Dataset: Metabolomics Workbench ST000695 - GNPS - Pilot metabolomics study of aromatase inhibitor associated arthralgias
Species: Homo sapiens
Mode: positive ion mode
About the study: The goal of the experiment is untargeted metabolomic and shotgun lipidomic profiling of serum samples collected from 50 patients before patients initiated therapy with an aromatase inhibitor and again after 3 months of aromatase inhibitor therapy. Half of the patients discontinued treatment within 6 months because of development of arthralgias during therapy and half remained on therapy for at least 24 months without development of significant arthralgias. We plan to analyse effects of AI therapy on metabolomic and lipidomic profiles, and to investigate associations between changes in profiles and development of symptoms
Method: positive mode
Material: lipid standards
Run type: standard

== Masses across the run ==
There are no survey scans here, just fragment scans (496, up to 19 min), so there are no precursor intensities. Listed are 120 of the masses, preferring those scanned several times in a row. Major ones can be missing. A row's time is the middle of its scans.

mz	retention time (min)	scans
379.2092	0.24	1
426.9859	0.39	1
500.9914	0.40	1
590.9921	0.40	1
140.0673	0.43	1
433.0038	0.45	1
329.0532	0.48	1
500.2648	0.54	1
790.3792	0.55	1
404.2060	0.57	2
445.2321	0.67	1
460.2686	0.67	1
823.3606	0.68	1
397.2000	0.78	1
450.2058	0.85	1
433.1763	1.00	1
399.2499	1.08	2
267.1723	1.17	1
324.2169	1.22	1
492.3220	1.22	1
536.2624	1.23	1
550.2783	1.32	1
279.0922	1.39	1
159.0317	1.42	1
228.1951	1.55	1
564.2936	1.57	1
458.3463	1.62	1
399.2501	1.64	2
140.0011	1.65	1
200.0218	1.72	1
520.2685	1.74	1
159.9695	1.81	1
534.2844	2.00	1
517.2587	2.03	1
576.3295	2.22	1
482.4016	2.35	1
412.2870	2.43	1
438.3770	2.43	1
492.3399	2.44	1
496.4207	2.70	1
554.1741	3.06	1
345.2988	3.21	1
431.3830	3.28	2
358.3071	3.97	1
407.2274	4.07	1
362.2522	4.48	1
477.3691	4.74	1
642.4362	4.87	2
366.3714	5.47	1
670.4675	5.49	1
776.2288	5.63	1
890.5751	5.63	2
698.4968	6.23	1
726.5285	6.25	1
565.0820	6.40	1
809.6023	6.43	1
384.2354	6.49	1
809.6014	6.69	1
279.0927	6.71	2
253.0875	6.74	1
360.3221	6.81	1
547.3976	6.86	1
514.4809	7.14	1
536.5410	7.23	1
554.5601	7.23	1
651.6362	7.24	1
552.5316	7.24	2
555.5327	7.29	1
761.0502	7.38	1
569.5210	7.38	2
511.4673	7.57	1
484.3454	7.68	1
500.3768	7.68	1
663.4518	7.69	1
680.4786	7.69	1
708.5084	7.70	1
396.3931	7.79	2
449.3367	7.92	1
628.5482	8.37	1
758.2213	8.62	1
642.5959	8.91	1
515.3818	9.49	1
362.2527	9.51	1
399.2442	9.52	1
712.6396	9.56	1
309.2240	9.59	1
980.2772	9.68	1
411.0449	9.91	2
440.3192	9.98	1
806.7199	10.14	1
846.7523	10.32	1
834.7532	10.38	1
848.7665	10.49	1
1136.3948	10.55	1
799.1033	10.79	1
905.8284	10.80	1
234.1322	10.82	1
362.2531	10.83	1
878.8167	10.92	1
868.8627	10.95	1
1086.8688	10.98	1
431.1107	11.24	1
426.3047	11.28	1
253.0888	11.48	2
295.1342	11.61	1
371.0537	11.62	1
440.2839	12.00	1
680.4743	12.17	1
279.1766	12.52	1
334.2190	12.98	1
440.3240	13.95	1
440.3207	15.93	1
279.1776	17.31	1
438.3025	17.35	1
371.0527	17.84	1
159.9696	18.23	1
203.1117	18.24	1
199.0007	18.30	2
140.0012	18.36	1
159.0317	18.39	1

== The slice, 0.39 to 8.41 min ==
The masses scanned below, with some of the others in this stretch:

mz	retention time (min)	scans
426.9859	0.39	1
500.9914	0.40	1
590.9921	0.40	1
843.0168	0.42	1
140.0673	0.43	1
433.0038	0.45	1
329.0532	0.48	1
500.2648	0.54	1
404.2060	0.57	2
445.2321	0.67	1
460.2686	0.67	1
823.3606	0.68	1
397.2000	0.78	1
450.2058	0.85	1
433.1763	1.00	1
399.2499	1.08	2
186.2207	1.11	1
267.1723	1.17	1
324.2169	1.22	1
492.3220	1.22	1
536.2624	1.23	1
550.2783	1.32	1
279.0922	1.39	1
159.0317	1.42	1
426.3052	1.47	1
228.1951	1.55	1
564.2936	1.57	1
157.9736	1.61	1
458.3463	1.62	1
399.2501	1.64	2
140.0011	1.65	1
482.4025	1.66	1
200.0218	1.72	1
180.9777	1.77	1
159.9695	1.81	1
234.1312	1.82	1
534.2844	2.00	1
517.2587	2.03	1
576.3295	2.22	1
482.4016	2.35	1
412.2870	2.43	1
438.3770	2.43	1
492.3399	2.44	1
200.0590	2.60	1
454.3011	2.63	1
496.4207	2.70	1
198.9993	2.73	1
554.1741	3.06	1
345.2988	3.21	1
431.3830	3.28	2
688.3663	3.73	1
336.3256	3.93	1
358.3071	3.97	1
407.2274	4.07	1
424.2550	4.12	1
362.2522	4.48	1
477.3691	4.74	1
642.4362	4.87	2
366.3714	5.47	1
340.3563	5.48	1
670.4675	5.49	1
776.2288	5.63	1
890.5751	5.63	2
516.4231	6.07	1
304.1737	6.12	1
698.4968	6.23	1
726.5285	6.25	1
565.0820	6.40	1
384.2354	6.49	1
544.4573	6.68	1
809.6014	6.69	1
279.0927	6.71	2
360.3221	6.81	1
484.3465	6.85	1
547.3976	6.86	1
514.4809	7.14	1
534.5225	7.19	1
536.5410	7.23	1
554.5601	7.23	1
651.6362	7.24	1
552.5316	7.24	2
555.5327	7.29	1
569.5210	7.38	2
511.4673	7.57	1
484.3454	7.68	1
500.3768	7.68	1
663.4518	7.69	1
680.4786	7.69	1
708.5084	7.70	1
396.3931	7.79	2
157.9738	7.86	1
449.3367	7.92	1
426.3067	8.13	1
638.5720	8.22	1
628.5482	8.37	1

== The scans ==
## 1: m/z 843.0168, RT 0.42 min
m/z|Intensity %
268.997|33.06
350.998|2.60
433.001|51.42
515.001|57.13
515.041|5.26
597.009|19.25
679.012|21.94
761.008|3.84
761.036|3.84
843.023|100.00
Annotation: Probably not a sample metabolite as such: salt cluster ion, C20H30O20Na11+. (p = 0.83)

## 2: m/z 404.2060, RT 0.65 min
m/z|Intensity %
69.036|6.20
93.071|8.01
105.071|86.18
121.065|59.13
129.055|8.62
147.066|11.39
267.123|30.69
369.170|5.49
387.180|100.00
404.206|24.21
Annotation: Likely formula C22H26O6 ([M+NH4]+, ion C22H30NO6+). (p = 0.99).
Annotated peaks:
- 105.071 C8H9+
- 121.065 C8H9O+
- 129.055 C6H9O3+
- 147.066 C6H11O4+
- 267.123 C14H19O5+
- 369.170 C22H25O5+ (H2O + NH3 lost)
- 387.180 C22H27O6+ (NH3 lost)
- 404.206 precursor
Ranked candidates for C22H26O6 [M+NH4]+:
- Cc1ccc(C2OC3COC(c4ccc(C)cc4)OC3C(C(O)CO)O2)cc1, p=0.47
- Cc1cccc(C2OC3COC(c4cccc(C)c4)OC3C(C(O)CO)O2)c1, p=0.06
- Cc1ccccc1C1OC2COC(c3ccccc3C)OC2C(C(O)CO)O1, p=0.05
- Cc1ccc(C2OCC(C3OC(c4ccc(C)cc4)OC3C(O)CO)O2)cc1, p=0.04
- none of these, p=0.38

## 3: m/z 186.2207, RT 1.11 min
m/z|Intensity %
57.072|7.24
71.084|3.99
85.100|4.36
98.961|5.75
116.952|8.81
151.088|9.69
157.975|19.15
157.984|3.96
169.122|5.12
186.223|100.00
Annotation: By mass alone: 85.100 C6H13+.

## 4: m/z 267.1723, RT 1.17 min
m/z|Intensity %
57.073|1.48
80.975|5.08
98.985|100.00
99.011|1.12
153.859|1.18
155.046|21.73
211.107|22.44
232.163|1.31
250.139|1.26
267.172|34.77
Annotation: C12H27O4P, seen as [M+H]+; assigned to Tributyl phosphate, CCCCOP(=O)(OCCCC)OCCCC. (p = 0.92).
Annotated peaks:
- 80.975 H2O3P+
- 98.985 H4O4P+
- 155.046 C4H12O4P+
- 267.172 precursor
Ranked candidates for C12H27O4P [M+H]+:
- Tributyl phosphate, CCCCOP(=O)(OCCCC)OCCCC, p=0.92
- none of these, p=0.08

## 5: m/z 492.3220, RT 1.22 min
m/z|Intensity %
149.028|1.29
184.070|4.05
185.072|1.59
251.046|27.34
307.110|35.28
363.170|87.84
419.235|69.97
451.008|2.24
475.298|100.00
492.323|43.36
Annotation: Likely formula C28H43O4P ([M+NH4]+, ion C28H47NO4P+). (p = 0.94). Likely class: Organic phosphoric acids and derivatives.
Annotated peaks:
- 251.046 C12H12O4P+
- 307.110 C16H20O4P+
- 363.170 C20H28O4P+
- 419.235 C24H36O4P+ (C4H11N lost)
- 475.298 C28H44O4P+ (NH3 lost)
- 492.323 precursor
Ranked candidates for C28H43O4P [M+NH4]+:
- bis(2,4-ditert-butylphenyl) hydrogen phosphate, CC(C)(C)c1ccc(OP(=O)(O)Oc2ccc(C(C)(C)C)cc2C(C)(C)C)c(C(C)(C)C)c1, p=0.43
- none of these, p=0.57

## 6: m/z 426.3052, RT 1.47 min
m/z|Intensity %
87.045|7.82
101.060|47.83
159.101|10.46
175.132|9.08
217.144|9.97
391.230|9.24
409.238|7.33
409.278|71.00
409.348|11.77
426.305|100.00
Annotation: Mass differences fit NH3 to 409.278. Formula candidates: C20H44NO8+ 0.69. Top candidate: [M+NH4]+ of C20H40O8. If C20H44NO8+: fragments: 409.278 C20H41O8+, 217.144 C11H21O4+, 175.132 C9H19O3+, 159.101 C8H15O3+, 101.060 C5H9O2+, 87.045 C4H7O2+.

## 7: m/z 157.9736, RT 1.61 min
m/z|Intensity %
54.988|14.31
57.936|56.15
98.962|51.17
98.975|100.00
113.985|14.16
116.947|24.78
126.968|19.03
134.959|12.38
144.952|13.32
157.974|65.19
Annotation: Reads as inorganic or metal-containing ion. (p = 0.80)

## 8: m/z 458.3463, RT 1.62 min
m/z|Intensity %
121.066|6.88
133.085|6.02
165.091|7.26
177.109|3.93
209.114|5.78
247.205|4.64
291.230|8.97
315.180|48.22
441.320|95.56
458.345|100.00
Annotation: Likely formula C25H44O6 ([M+NH4]+, ion C25H48NO6+). (p = 0.99). Likely class: Benzene and substituted derivatives.
Annotated peaks:
- 121.066 C8H9O+
- 165.091 C10H13O2+
- 247.205 C17H27O+
- 315.180 C16H27O6+
- 441.320 C25H45O6+ (NH3 lost)
- 458.345 precursor
Ranked candidates for C25H44O6 [M+NH4]+:
- CCCCCCC(C)(C)c1ccc(OCCOCCOCCOCCOCCO)cc1, p=0.50
- CCCCCCCCCc1ccc(OCCOCCOCCOCCOCCO)cc1, p=0.06
- CCC(C)CCC(CC)c1ccc(OCCOCCOCCOCCOCCO)cc1, p=0.04
- CCCCCC(C)(CC)c1ccc(OCCOCCOCCOCCOCCO)cc1, p=0.04
- none of these, p=0.36

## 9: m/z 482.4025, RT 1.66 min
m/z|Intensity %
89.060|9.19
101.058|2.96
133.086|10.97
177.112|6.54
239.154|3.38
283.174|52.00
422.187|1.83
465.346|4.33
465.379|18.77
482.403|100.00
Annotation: Likely formula C25H52O7 ([M+NH4]+, ion C25H56NO7+). (p = 0.93).
Annotated peaks:
- 283.174 C12H27O7+
- 465.379 C25H53O7+ (NH3 lost)
- 482.403 precursor
Ranked candidates for C25H52O7 [M+NH4]+:
- CCCCCCCCCCCCCOCCOCCOCCOCCOCCOCCO, p=0.22
- CCCCCCCCCCCC(C)OCCOCCOCCOCCOCCOCCO (in silico), p=0.10
- none of these, p=0.68

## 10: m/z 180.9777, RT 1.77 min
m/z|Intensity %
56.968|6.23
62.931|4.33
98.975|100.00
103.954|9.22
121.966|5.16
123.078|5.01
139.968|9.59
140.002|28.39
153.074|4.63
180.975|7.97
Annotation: Reads as inorganic or metal-containing ion. (p = 0.80)

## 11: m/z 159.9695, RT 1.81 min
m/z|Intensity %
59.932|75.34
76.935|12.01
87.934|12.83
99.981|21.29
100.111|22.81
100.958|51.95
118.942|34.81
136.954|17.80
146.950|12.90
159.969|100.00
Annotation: Reads as inorganic or metal-containing ion. (p = 0.80)

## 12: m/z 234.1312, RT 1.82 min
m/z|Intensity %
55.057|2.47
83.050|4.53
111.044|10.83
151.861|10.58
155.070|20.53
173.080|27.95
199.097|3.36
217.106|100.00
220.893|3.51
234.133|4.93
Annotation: Likely Lactone G (AA-DEG), O=C1CCCCC(=O)OCCOCCO1 or a close isomer (C10H16O5, [M+NH4]+). (p = 0.82).
Annotated peaks:
- 83.050 C5H7O+
- 111.044 C6H7O2+
- 155.070 C8H11O3+
- 173.080 C8H13O4+ (C2H7NO lost)
- 217.106 C10H17O5+ (NH3 lost)
- 234.133 precursor
Ranked candidates for C10H16O5 [M+NH4]+:
- Lactone G (AA-DEG), O=C1CCCCC(=O)OCCOCCO1, p=0.42
- none of these, p=0.58

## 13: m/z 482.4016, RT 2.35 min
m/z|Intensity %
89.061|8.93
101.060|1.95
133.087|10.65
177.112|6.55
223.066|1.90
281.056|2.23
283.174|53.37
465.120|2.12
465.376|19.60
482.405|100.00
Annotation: Likely formula C25H52O7 ([M+NH4]+, ion C25H56NO7+). (p = 0.92). Likely class: Organooxygen compounds.
Annotated peaks:
- 283.174 C12H27O7+
- 465.376 C25H53O7+ (NH3 lost)
- 482.405 precursor
Ranked candidates for C25H52O7 [M+NH4]+:
- CCCCCCCCCCCCCOCCOCCOCCOCCOCCOCCO, p=0.22
- CCCCCCCCCCCC(C)OCCOCCOCCOCCOCCOCCO (in silico), p=0.10
- none of these, p=0.68

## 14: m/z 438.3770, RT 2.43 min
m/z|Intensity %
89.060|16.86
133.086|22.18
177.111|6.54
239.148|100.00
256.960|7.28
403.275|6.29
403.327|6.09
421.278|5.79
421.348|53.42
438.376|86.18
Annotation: Likely formula C23H48O6 ([M+NH4]+, ion C23H52NO6+). (p = 0.95). Likely class: Organooxygen compounds.
Annotated peaks:
- 239.148 C10H23O6+
- 438.376 precursor
Ranked candidates for C23H48O6 [M+NH4]+:
- 2-[2-[2-[2-(2-tridecoxyethoxy)ethoxy]ethoxy]ethoxy]ethanol, CCCCCCCCCCCCCOCCOCCOCCOCCOCCO, p=0.20
- CCCCCCCCCCCC(C)OCCOCCOCCOCCOCCO (in silico), p=0.08
- CC(C)CC(C)CCCC(C)CCOCCOCCOCCOCCOCCO, p=0.03
- none of these, p=0.69

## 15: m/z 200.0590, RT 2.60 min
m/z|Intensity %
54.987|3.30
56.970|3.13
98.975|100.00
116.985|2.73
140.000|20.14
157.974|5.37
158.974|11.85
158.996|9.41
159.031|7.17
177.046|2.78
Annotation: Probably not a sample metabolite as such: calcium adduct ion, CaC7H14NO3+. (p = 0.58)

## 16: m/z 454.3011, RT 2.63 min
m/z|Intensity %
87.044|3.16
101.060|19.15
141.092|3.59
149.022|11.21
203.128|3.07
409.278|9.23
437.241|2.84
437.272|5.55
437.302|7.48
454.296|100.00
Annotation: Mass differences fit CH3NO to 409.278. By mass alone: 141.092 C8H13O2+, 87.044 C4H7O2+.

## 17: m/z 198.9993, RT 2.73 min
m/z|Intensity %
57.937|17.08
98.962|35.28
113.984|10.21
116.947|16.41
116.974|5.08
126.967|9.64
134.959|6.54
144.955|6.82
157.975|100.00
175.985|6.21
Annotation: Reads as inorganic or metal-containing ion. (p = 0.80)

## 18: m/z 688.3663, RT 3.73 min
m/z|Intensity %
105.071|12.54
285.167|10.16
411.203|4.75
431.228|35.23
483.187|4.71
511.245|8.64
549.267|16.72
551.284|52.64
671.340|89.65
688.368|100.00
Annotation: Mass differences fit NH3 to 671.340. By mass alone: 105.071 C8H9+. Formula candidates: C35H55NNaO11+ 0.25.

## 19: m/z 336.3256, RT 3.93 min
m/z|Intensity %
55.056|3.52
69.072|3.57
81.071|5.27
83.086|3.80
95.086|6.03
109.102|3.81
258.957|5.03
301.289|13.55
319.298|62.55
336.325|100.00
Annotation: Composition C22H42NO+; not identified further. (p = 0.99).
Annotated peaks:
- 81.071 C6H9+
- 83.086 C6H11+
- 95.086 C7H11+
- 109.102 C8H13+
- 301.289 C22H37+ (H2O + NH3 lost)
- 319.298 C22H39O+ (NH3 lost)
- 336.325 precursor

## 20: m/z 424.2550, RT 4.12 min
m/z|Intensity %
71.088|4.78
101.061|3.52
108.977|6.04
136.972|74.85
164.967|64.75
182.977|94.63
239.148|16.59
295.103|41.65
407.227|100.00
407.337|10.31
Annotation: Likely formula C20H38O4S2 ([M+NH4]+, ion C20H42NO4S2+). (p = 0.95).
Annotated peaks:
- 108.977 C2H5OS2+
- 136.972 C3H5O2S2+
- 164.967 C4H5O3S2+
- 182.977 C4H7O4S2+
- 295.103 C12H23O4S2+
- 407.227 C20H39O4S2+ (NH3 lost)
Ranked candidates for C20H38O4S2 [M+NH4]+:
- CCCCC(CC)COC(=O)CSSCC(=O)OCC(CC)CCCC, p=0.29
- CC(C)CCCCCOC(=O)CSSCC(=O)OCCCCCC(C)C, p=0.14
- octyl 2-[(2-octoxy-2-oxoethyl)disulfanyl]acetate, CCCCCCCCOC(=O)CSSCC(=O)OCCCCCCCC, p=0.07
- CCCCC(C)CCOC(=O)CSSCC(=O)OCCC(C)CCCC, p=0.04
- CC(C)CCC(C)COC(=O)CSSCC(=O)OCC(C)CCC(C)C, p=0.03
- none of these, p=0.43

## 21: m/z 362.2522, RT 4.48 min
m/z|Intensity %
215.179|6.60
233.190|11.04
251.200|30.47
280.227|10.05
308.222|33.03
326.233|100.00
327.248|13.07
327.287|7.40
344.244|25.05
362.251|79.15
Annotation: Likely formula C18H35NO6 ([M+H]+, ion C18H36NO6+). (p = 0.98). Likely class: Carboxylic acids and derivatives.
Annotated peaks:
- 215.179 C16H23+
- 233.190 C16H25O+
- 251.200 C16H27O2+
- 280.227 C17H30NO2+
- 308.222 C18H30NO3+ (3 H2O lost)
- 326.233 C18H32NO4+ (2 H2O lost)
- 344.244 C18H34NO5+ (H2O lost)
- 362.251 precursor
Ranked candidates for C18H35NO6 [M+H]+:
- O=C(O)CNC(=O)CCCCCCCC(O)C(O)CCCCCCO (in silico), p=0.19
- none of these, p=0.81

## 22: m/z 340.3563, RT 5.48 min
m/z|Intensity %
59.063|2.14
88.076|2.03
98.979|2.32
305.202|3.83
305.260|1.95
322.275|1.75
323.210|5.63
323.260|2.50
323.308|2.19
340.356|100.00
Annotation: By mass alone: 88.076 C4H10NO+.

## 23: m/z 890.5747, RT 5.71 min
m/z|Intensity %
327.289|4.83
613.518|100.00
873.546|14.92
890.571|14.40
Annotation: Likely formula C46H81O13P ([M+NH4]+, ion C46H85NO13P+). (p = 0.99). Likely class: Glycerophospholipids.
Annotated peaks:
- 327.289 C20H39O3+
- 613.518 C40H69O4+
- 873.546 C46H82O13P+ (NH3 lost)
- 890.571 precursor

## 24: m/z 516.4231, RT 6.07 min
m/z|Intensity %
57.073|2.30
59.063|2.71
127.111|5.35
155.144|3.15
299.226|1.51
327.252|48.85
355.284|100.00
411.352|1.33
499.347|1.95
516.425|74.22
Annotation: Likely formula C29H54O6 ([M+NH4]+, ion C29H58NO6+). (p = 0.99). Likely class: Glycerolipids.
Annotated peaks:
- 127.111 C8H15O+
- 327.252 C19H35O4+
- 355.284 C21H39O4+
- 516.425 precursor

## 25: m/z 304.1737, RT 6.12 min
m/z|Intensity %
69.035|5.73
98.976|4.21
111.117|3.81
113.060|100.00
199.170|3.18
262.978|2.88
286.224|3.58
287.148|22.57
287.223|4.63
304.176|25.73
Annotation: Tentatively C=C(C)C(=O)OCCOCCOCCOC(=O)C(=C)C or a related isomer (C14H22O6, [M+NH4]+). (p = 0.52). Likely class: Carboxylic acids and derivatives.
Annotated peaks:
- 113.060 C6H9O2+
- 287.148 C14H23O6+ (NH3 lost)
- 304.176 precursor
Ranked candidates for C14H22O6 [M+NH4]+:
- C=C(C)C(=O)OCCOCCOCCOC(=O)C(=C)C, p=0.46
- none of these, p=0.54

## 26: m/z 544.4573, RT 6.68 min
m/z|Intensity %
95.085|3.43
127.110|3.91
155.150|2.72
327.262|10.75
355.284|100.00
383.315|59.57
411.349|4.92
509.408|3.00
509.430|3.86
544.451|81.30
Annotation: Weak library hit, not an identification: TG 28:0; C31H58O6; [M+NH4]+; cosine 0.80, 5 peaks.

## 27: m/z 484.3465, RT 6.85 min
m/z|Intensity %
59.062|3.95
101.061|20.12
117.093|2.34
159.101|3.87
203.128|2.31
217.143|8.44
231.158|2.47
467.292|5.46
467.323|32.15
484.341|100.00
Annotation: Mass differences fit NH3 to 467.323. By mass alone: 101.061 C5H9O2+. Formula candidates: C27H50NO4S+ 0.13.

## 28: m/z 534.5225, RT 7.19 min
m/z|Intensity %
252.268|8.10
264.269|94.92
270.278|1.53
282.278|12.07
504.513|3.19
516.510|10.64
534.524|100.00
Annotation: Composition C35H68NO2+; not identified further. (p = 1.00). Likely class: Sphingolipids.
Annotated peaks:
- 252.268 C17H34N+
- 264.269 C18H34N+
- 282.278 C18H36NO+
- 516.510 C35H66NO+ (H2O lost)
- 534.524 precursor

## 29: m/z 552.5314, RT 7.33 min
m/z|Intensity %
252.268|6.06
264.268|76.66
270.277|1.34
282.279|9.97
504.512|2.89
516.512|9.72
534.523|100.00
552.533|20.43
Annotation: ceramide; Cer 18:1;O2/17:0; C35H69NO3; [M+H]+.
Annotated peaks:
- 252.268 C17H34N+
- 264.268 C18H34N+
- 282.279 C18H36NO+
- 516.512 C35H66NO+ (2 H2O lost)
- 534.523 C35H68NO2+ (H2O lost)
- 552.533 precursor

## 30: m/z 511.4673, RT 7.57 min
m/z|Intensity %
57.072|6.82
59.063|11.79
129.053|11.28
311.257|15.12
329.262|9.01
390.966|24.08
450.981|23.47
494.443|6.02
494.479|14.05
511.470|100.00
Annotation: Mass differences fit NH3 to 494.443.

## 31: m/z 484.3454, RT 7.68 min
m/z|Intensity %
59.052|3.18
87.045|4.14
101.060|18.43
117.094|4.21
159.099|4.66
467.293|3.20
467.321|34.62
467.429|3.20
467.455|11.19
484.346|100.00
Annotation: Mass differences fit NH3 to 467.321. By mass alone: 87.045 C4H7O2+.

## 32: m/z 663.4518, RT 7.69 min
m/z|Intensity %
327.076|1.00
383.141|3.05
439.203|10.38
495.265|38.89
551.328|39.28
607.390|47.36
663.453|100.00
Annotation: Putatively Tris(2,4-di-tert-butylphenyl)phosphate (C42H63O4P, [M+H]+): CC(C)(C)c1ccc(OP(=O)(Oc2ccc(C(C)(C)C)cc2C(C)(C)C)Oc2ccc(C(C)(C)C)cc2C(C)(C)C)c(C(C)(C)C)c1. Compound class: Organic acids and derivatives > Organic phosphoric acids and derivatives.
Annotated peaks:
- 383.141 C22H24O4P+
- 439.203 C26H32O4P+
- 495.265 C30H40O4P+
- 551.328 C34H48O4P+
- 607.390 C38H56O4P+ (C4H8 lost)
- 663.453 precursor

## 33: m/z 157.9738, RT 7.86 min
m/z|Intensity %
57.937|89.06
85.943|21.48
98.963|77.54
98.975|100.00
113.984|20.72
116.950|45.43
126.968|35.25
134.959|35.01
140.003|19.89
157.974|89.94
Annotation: Reads as inorganic or metal-containing ion. (p = 0.80)

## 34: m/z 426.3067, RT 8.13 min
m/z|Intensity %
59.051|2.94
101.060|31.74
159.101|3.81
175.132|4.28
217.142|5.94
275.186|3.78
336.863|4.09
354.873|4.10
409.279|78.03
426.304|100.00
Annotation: Tentative composition C20H44NO8+. (p = 0.57).
Annotated peaks:
- 101.060 C5H9O2+
- 159.101 C8H15O3+
- 175.132 C9H19O3+
- 217.142 C11H21O4+
- 409.279 C20H41O8+ (NH3 lost)
- 426.304 precursor
Ranked candidates for C20H40O8 [M+NH4]+:
- CC(=O)OCC(C)OCC(C)OCC(C)OCC(C)OCC(C)OCC(C)O (in silico), p=0.11
- none of these, p=0.89

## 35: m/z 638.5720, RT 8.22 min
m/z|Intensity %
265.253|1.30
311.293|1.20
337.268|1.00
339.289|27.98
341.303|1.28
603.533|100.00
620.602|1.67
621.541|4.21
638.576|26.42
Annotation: Level 3: DG 18:1_18:1 | C39H72O5 | [M+NH4]+.
Annotated peaks:
- 339.289 C21H39O3+
- 603.533 C39H71O4+ (H2O + NH3 lost)
- 621.541 C39H73O5+ (NH3 lost)
- 638.576 precursor

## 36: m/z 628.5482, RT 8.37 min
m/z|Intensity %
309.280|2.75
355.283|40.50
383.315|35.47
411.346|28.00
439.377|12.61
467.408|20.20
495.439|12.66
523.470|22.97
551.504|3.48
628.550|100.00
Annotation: [M+NH4]+ of TG 34:0, C37H70O6 (rule-based lipid annotation). Sum composition; the individual chains are not resolved.
Annotated peaks:
- 309.280 C20H37O2+
- 355.283 C21H39O4+
- 383.315 C23H43O4+
- 411.346 C25H47O4+
- 439.377 C27H51O4+
- 467.408 C29H55O4+
- 495.439 C31H59O4+
- 523.470 C33H63O4+
- 551.504 C35H67O4+ (C2H7NO2 lost)
- 628.550 precursor

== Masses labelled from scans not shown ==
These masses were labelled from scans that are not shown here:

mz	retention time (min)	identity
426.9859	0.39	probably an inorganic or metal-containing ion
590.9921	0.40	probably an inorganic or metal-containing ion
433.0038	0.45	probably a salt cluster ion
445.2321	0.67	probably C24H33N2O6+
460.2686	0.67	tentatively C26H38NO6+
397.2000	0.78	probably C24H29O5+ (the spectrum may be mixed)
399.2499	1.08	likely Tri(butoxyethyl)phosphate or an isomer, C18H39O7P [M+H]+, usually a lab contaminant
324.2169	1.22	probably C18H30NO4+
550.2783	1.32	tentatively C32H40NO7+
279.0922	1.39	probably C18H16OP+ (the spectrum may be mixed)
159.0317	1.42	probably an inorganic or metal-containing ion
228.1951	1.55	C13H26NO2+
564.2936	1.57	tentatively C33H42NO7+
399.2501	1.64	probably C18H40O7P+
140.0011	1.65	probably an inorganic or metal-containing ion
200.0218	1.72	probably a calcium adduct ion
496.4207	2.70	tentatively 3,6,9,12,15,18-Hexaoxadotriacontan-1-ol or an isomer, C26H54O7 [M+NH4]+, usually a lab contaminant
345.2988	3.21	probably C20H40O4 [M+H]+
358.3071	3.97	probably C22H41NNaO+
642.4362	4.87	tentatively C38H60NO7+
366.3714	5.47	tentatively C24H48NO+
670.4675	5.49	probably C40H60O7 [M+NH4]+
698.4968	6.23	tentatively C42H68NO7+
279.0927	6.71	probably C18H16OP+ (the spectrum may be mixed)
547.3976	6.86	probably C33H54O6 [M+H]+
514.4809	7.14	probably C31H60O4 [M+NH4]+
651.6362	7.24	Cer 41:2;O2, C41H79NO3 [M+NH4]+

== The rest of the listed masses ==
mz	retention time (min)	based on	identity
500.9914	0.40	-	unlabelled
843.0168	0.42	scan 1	probably a salt cluster ion
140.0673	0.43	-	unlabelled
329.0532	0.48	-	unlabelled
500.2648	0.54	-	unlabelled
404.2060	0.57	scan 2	probably C22H26O6 [M+NH4]+
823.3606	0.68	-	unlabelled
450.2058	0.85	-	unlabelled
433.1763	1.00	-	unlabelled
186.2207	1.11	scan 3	unlabelled
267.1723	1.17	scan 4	Tributyl phosphate, C12H27O4P [M+H]+, usually a lab contaminant
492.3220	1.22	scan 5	probably C28H43O4P [M+NH4]+
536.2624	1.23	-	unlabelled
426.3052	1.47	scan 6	unlabelled
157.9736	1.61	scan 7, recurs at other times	probably an inorganic or metal-containing ion (perhaps background, or a peak's tail)
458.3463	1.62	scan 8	probably C25H44O6 [M+NH4]+
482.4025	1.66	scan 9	probably C25H52O7 [M+NH4]+
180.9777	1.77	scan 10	probably an inorganic or metal-containing ion
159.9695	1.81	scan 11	probably an inorganic or metal-containing ion
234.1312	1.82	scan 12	likely Lactone G (AA-DEG) or an isomer, C10H16O5 [M+NH4]+, usually a lab contaminant
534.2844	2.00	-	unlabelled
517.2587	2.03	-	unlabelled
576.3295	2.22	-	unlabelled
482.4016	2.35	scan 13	probably C25H52O7 [M+NH4]+
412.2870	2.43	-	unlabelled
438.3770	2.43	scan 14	probably C23H48O6 [M+NH4]+
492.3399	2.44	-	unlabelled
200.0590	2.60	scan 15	probably a calcium adduct ion
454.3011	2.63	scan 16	unlabelled
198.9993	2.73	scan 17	probably an inorganic or metal-containing ion
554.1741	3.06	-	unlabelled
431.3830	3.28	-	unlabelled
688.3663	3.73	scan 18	unlabelled
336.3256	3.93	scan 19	C22H42NO+
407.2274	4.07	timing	probably [M+H]+ of the molecule that gives 424.2550 (C20H38O4S2)
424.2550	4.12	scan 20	probably C20H38O4S2 [M+NH4]+
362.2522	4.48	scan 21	probably C18H35NO6 [M+H]+
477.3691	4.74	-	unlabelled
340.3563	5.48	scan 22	unlabelled
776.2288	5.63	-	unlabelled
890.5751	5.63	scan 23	probably C46H81O13P [M+NH4]+
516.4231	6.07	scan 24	probably C29H54O6 [M+NH4]+
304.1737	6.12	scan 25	tentatively C=C(C)C(=O)OCCOCCOCCOC(=O)C(=C)C or an isomer, C14H22O6 [M+NH4]+, usually a lab contaminant
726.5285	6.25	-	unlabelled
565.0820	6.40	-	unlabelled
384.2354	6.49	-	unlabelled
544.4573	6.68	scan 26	unlabelled
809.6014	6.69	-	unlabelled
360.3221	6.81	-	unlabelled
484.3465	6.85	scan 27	unlabelled
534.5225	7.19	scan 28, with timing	probably [M+H-H2O]+ of the molecule that gives 552.5316 (Cer 18:1;O2/17:0)
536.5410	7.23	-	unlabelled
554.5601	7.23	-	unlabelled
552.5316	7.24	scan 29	Cer 18:1;O2/17:0, C35H69NO3 [M+H]+
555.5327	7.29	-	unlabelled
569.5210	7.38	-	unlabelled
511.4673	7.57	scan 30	unlabelled
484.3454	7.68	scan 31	unlabelled
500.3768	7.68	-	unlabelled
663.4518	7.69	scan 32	putatively Tris(2,4-di-tert-butylphenyl)phosphate, C42H63O4P [M+H]+, usually a lab contaminant
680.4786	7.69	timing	probably [M+NH4]+ of the molecule that gives 663.4518 (putatively Tris(2,4-di-tert-butylphenyl)phosphate), usually a lab contaminant
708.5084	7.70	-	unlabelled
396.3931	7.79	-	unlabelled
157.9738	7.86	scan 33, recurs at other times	probably an inorganic or metal-containing ion (perhaps background, or a peak's tail)
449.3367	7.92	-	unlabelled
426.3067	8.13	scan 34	tentatively C20H44NO8+
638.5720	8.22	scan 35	DG 18:1_18:1, C39H72O5 [M+NH4]+
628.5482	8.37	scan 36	TG 34:0, C37H70O6 [M+NH4]+

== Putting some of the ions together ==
- At 4.12 min, 2 masses probably come from one molecule, C20H38O4S2: 424.2550 [M+NH4]+ and 407.2274 [M+H]+.
- At 7.24 min, 2 masses probably come from one molecule, Cer 18:1;O2/17:0 (C35H69NO3): 552.5316 [M+H]+ and 534.5225 [M+H-H2O]+.
- At 7.69 min, 2 masses probably come from one molecule, putatively Tris(2,4-di-tert-butylphenyl)phosphate (C42H63O4P), usually a lab contaminant: 663.4518 [M+H]+ and 680.4786 [M+NH4]+.